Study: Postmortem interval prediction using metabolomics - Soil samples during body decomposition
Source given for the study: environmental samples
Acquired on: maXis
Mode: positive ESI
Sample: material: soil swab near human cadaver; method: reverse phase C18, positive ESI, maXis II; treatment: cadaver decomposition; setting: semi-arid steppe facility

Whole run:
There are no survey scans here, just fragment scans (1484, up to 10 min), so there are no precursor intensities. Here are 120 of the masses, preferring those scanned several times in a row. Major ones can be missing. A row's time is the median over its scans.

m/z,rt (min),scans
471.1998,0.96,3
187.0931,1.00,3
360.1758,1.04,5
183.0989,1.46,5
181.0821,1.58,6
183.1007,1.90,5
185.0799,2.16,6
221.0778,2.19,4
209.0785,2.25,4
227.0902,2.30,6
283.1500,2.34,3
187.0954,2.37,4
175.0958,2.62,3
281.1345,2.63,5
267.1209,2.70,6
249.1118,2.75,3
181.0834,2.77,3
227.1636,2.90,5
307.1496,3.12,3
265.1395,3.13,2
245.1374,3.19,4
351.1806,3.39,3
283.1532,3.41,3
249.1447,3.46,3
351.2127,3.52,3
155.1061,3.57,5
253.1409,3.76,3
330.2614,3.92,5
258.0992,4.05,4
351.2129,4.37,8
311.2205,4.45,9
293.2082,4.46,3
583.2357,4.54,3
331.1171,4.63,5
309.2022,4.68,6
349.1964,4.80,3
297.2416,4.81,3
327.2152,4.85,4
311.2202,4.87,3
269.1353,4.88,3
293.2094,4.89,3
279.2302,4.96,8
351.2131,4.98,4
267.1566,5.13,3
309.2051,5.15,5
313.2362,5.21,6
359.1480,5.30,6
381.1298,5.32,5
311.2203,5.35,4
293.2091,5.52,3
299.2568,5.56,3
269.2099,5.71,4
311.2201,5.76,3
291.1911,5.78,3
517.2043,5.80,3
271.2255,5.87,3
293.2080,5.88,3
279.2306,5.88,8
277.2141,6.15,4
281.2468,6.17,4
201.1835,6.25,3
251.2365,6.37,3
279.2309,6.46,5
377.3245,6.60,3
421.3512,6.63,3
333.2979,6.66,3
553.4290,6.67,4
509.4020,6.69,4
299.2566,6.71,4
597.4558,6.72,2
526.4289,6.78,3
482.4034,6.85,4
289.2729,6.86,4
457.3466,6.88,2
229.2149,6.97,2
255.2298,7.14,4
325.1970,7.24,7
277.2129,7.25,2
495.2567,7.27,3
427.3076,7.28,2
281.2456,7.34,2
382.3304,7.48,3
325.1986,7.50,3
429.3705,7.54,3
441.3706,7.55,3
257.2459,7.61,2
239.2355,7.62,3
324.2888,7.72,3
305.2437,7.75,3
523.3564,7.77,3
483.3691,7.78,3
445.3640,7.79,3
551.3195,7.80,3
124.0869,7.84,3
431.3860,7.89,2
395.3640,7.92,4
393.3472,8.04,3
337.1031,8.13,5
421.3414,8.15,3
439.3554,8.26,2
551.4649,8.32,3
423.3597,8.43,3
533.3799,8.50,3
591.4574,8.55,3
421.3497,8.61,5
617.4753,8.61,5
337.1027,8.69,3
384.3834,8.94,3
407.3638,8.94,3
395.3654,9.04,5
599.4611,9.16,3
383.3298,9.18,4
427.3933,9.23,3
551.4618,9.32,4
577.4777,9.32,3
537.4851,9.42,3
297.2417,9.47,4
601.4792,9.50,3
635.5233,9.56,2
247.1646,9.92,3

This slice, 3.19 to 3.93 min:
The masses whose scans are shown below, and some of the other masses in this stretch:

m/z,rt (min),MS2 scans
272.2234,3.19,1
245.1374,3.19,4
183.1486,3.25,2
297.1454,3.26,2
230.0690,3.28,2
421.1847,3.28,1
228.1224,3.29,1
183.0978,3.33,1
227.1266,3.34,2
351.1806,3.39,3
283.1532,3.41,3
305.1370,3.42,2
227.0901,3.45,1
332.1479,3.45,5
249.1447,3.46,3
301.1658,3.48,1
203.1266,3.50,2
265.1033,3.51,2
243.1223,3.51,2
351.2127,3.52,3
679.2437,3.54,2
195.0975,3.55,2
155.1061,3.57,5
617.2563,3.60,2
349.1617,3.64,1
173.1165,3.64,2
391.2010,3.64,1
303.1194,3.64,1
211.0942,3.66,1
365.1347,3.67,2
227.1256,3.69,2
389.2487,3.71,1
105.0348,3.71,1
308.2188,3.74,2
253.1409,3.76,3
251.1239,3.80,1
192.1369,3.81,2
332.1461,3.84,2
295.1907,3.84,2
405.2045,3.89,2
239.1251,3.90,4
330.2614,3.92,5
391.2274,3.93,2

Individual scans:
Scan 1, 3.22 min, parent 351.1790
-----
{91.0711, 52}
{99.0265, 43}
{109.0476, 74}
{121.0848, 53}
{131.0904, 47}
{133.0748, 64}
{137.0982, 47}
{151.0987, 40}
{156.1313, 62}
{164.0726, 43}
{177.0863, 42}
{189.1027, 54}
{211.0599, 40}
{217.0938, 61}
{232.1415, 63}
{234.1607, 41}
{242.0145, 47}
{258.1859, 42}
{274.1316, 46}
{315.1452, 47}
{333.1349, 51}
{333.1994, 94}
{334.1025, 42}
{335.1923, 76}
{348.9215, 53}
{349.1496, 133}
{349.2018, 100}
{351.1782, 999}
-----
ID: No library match. No confident formula. Low-mass fragments fit 121.0848 C5H13O3+, 109.0476 C3H9O4+.

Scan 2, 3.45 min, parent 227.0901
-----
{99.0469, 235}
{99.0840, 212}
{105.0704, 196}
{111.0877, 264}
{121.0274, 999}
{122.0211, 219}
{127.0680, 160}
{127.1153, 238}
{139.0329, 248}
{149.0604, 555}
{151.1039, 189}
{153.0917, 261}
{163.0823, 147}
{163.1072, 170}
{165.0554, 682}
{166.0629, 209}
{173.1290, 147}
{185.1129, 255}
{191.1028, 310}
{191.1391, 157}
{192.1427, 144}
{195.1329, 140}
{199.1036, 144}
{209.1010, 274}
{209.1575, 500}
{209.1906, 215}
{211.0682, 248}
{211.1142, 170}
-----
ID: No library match. Tentative formulas, best first: C11H15O5+ 0.21. Neutral losses: C2H2O3 to 153.0917.

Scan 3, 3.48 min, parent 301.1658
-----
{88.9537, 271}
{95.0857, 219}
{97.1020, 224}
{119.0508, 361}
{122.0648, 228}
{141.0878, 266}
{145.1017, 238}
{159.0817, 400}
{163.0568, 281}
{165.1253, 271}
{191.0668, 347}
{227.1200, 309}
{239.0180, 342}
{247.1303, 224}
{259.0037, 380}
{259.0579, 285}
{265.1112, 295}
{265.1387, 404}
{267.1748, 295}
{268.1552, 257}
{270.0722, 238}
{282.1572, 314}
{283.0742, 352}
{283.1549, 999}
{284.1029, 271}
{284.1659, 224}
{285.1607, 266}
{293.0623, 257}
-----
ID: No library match. No confident formula. Neutral losses: H2O to 283.1549. Low-mass fragments fit 97.1020 C7H13+.

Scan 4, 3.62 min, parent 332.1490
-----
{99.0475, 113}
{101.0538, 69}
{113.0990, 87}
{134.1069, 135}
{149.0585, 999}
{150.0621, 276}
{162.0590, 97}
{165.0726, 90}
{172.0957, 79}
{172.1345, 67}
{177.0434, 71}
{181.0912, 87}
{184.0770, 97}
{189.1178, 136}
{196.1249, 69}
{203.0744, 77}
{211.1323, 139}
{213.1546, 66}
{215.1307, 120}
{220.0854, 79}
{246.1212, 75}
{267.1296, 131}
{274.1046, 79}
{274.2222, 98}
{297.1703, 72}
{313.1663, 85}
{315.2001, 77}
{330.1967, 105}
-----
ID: Fragment formulas: 274.1046 C15H16NO4+, 211.1323 C12H19O3+, 184.0770 C12H10NO+, 172.0957 C8H14NO3+, 149.0585 C9H9O2+. Best ion formula, uncertain: C18H22NO5+.
Possible structures for C18H18O5 [M+NH4]+ (probability): 14% Diethylene glycol dibenzoate, O=C(OCCOCCOC(=O)c1ccccc1)c1ccccc1; 86% none of these

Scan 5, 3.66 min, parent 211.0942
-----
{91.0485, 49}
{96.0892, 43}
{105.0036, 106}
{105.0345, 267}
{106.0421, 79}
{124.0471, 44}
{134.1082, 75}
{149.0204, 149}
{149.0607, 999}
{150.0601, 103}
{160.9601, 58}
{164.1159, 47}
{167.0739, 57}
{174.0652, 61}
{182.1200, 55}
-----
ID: Likely 2-(2-Hydroxyethoxy)ethyl benzoate, O=C(OCCOCCO)c1ccccc1 (C11H14O4, [M+H]+). Likely class: Benzene and substituted derivatives. A better scan would help confirm this.
Possible structures for C11H14O4 [M+H]+ (probability): 71% 2-(2-Hydroxyethoxy)ethyl benzoate, O=C(OCCOCCO)c1ccccc1; 29% none of these

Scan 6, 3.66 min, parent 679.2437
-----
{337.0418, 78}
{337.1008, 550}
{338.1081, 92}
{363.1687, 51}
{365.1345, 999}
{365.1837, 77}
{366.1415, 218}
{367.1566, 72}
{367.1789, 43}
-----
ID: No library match. Tentative formulas, best first: C29H43O18+ 0.62. If right, neutral C29H42O18, [M+H]+. If C29H43O18+: assigned product ions: 365.1837 C16H29O9+, 337.0418 C11H13O12+.

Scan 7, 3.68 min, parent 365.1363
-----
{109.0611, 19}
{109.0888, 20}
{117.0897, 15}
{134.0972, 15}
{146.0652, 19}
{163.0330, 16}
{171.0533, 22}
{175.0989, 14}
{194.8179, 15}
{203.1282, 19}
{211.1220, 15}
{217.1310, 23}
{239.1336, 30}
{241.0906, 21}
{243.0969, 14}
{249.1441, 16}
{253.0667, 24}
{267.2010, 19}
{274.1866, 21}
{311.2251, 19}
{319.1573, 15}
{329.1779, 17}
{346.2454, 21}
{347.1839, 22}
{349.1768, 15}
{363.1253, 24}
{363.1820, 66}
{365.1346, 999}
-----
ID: Composition C20H22NaO5+; not identified further. This ion alone may not settle the call.

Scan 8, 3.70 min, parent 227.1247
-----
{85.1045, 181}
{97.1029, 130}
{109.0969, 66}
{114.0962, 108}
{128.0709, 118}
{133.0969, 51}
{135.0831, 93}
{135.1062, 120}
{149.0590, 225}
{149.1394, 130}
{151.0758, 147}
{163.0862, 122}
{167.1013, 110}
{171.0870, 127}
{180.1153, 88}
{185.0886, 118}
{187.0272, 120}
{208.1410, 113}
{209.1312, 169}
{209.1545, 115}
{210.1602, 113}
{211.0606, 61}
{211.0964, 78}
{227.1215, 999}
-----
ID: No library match. No confident formula. Low-mass fragments fit 149.1394 C5H17N4O+, 97.1029 C7H13+.

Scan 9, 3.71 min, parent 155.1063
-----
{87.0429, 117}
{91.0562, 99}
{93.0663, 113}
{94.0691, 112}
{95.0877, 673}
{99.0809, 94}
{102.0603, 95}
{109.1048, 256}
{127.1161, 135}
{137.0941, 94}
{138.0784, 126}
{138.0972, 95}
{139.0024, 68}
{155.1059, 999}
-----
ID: Fragment formulas: 99.0809 C6H11O+, 87.0429 C4H7O2+. Likely formula C9H14O2 ([M+H]+, ion C9H15O2+).

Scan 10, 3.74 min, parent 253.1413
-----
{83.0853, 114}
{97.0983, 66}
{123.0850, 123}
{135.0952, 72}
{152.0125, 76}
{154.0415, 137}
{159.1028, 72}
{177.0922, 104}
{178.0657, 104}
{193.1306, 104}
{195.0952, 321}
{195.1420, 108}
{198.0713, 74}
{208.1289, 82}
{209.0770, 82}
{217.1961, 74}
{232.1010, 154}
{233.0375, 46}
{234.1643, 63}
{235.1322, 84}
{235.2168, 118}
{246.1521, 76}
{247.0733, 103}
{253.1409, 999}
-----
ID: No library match. No confident formula. Neutral losses: H2O to 235.1322. Low-mass fragments fit 83.0853 C6H11+.

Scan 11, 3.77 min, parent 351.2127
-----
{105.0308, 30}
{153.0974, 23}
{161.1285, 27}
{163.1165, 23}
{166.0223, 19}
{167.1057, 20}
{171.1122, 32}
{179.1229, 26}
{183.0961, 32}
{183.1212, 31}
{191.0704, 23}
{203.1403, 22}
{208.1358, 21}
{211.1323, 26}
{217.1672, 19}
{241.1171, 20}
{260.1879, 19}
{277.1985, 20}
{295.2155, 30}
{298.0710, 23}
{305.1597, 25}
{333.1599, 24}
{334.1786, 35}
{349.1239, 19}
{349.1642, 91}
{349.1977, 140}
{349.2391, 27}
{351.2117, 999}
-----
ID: Best ion formula, uncertain: C18H32NaO5+. A better scan would help confirm this.

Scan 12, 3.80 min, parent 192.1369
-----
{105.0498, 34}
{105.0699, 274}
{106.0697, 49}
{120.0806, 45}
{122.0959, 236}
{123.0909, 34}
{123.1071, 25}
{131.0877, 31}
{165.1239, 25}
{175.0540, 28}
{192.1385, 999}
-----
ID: Likely formula C12H17NO ([M+H]+, ion C12H18NO+). A better scan would help confirm this.
Possible structures for C12H17NO [M+H]+ (probability): 9% N-Phenethylisobutyramide, CC(C)C(=O)NCCc1ccccc1; 3% C4 0 N-Acyl 2-phenylethylamine, CCCC(=O)NCCc1ccccc1; 88% none of these

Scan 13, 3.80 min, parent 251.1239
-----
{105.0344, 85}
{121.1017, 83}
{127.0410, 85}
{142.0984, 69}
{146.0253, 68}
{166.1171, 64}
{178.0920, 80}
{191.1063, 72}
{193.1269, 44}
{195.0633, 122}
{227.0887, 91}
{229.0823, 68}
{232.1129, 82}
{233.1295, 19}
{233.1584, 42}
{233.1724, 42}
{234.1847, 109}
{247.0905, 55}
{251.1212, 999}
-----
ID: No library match. No confident formula. Neutral losses: C4H8 to 195.0633. Low-mass fragments fit 121.1017 C9H13+.

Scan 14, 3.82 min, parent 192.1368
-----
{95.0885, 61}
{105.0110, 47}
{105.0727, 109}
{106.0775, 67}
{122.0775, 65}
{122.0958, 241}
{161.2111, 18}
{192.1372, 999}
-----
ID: Likely C4 0 N-Acyl 2-phenylethylamine, CCCC(=O)NCCc1ccccc1 (C12H17NO, [M+H]+).
Possible structures for C12H17NO [M+H]+ (probability): 76% C4 0 N-Acyl 2-phenylethylamine, CCCC(=O)NCCc1ccccc1; 24% none of these

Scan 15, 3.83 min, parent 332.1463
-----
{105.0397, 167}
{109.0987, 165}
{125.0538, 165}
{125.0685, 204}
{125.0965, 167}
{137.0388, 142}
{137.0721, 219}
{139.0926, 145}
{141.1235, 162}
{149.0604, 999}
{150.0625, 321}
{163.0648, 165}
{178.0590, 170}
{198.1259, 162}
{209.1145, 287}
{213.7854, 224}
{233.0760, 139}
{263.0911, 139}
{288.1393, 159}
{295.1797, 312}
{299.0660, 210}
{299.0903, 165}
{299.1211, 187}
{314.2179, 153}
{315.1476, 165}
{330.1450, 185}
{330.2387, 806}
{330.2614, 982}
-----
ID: Best ion formula, uncertain: C18H22NO5+. A better scan would help confirm this. Much of the strong signal is not assigned to this ion.

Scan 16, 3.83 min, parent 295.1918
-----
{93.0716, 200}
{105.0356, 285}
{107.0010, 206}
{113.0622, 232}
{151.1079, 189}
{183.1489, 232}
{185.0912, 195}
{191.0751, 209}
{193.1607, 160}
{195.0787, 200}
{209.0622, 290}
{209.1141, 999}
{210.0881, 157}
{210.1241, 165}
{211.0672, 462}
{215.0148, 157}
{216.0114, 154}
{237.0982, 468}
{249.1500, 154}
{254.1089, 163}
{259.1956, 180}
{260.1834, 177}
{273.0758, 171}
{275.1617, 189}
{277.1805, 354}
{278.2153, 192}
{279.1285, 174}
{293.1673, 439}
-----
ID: Best ion formula, uncertain: C17H27O4+. A better scan would help confirm this. Much of the strong signal is not assigned to this ion.

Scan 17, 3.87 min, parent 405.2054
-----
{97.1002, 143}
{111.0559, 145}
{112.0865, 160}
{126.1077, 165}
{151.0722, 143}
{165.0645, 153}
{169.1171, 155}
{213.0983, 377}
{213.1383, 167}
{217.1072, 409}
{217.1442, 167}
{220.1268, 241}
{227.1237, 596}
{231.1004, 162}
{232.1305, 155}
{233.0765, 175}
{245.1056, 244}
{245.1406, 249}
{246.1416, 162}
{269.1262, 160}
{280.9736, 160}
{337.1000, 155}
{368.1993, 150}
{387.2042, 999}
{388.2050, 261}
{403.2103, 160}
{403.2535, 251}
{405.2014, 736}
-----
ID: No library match. No confident formula. Low-mass fragments fit 111.0559 C5H7N2O+, 97.1002 C7H13+.

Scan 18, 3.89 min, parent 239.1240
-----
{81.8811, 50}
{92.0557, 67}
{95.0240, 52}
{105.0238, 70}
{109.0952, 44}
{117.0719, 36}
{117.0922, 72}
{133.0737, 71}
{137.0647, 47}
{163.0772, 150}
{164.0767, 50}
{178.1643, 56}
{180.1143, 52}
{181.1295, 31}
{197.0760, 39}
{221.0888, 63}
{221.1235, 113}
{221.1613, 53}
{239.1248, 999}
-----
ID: Composition C13H19O4+; not identified further. A better scan would help confirm this.

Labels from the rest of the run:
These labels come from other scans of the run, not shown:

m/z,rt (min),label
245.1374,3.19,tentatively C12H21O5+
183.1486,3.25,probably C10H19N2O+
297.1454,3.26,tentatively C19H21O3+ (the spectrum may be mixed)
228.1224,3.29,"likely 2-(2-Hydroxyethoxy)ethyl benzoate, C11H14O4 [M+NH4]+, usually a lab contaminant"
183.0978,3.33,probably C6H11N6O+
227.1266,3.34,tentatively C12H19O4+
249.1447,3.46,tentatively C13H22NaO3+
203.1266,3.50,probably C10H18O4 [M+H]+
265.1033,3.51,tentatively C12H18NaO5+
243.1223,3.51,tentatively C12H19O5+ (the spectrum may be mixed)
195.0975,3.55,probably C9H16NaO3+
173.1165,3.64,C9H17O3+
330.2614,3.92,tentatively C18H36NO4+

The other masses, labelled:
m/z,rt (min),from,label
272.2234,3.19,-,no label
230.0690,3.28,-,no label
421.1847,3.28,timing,"probably [2M+H]+ of the molecule that gives 228.1224 (likely 2-(2-Hydroxyethoxy)ethyl benzoate), usually a lab contaminant"
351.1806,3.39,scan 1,no label
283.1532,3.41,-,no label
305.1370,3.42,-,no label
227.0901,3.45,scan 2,no label
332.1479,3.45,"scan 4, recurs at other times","tentatively C18H22NO5+ (perhaps background, or a peak's tail)"
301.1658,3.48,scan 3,no label
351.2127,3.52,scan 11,tentatively C18H32NaO5+
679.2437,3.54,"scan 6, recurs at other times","no label (perhaps background, or a peak's tail)"
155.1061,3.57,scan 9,probably C9H14O2 [M+H]+
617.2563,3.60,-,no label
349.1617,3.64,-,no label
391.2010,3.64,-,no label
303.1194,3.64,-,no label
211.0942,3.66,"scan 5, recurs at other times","likely 2-(2-Hydroxyethoxy)ethyl benzoate, C11H14O4 [M+H]+, usually a lab contaminant (perhaps background, or a peak's tail)"
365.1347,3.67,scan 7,probably C20H22NaO5+
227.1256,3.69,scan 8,no label
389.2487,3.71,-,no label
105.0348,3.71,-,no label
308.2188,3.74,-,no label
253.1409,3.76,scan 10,no label
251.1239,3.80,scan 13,no label
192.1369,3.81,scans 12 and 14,"likely C4 0 N-Acyl 2-phenylethylamine, C12H17NO [M+H]+"
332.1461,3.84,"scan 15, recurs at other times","tentatively C18H22NO5+ (the spectrum may be mixed) (perhaps background, or a peak's tail)"
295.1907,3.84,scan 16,tentatively C17H27O4+ (the spectrum may be mixed)
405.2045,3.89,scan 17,no label
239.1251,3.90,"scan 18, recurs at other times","probably C13H19O4+ (perhaps background, or a peak's tail)"
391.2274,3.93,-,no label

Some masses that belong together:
- At 3.29 min, 2 masses probably come from one molecule, likely 2-(2-Hydroxyethoxy)ethyl benzoate (C11H14O4), usually a lab contaminant: 228.1224 [M+NH4]+ and 421.1847 [2M+H]+.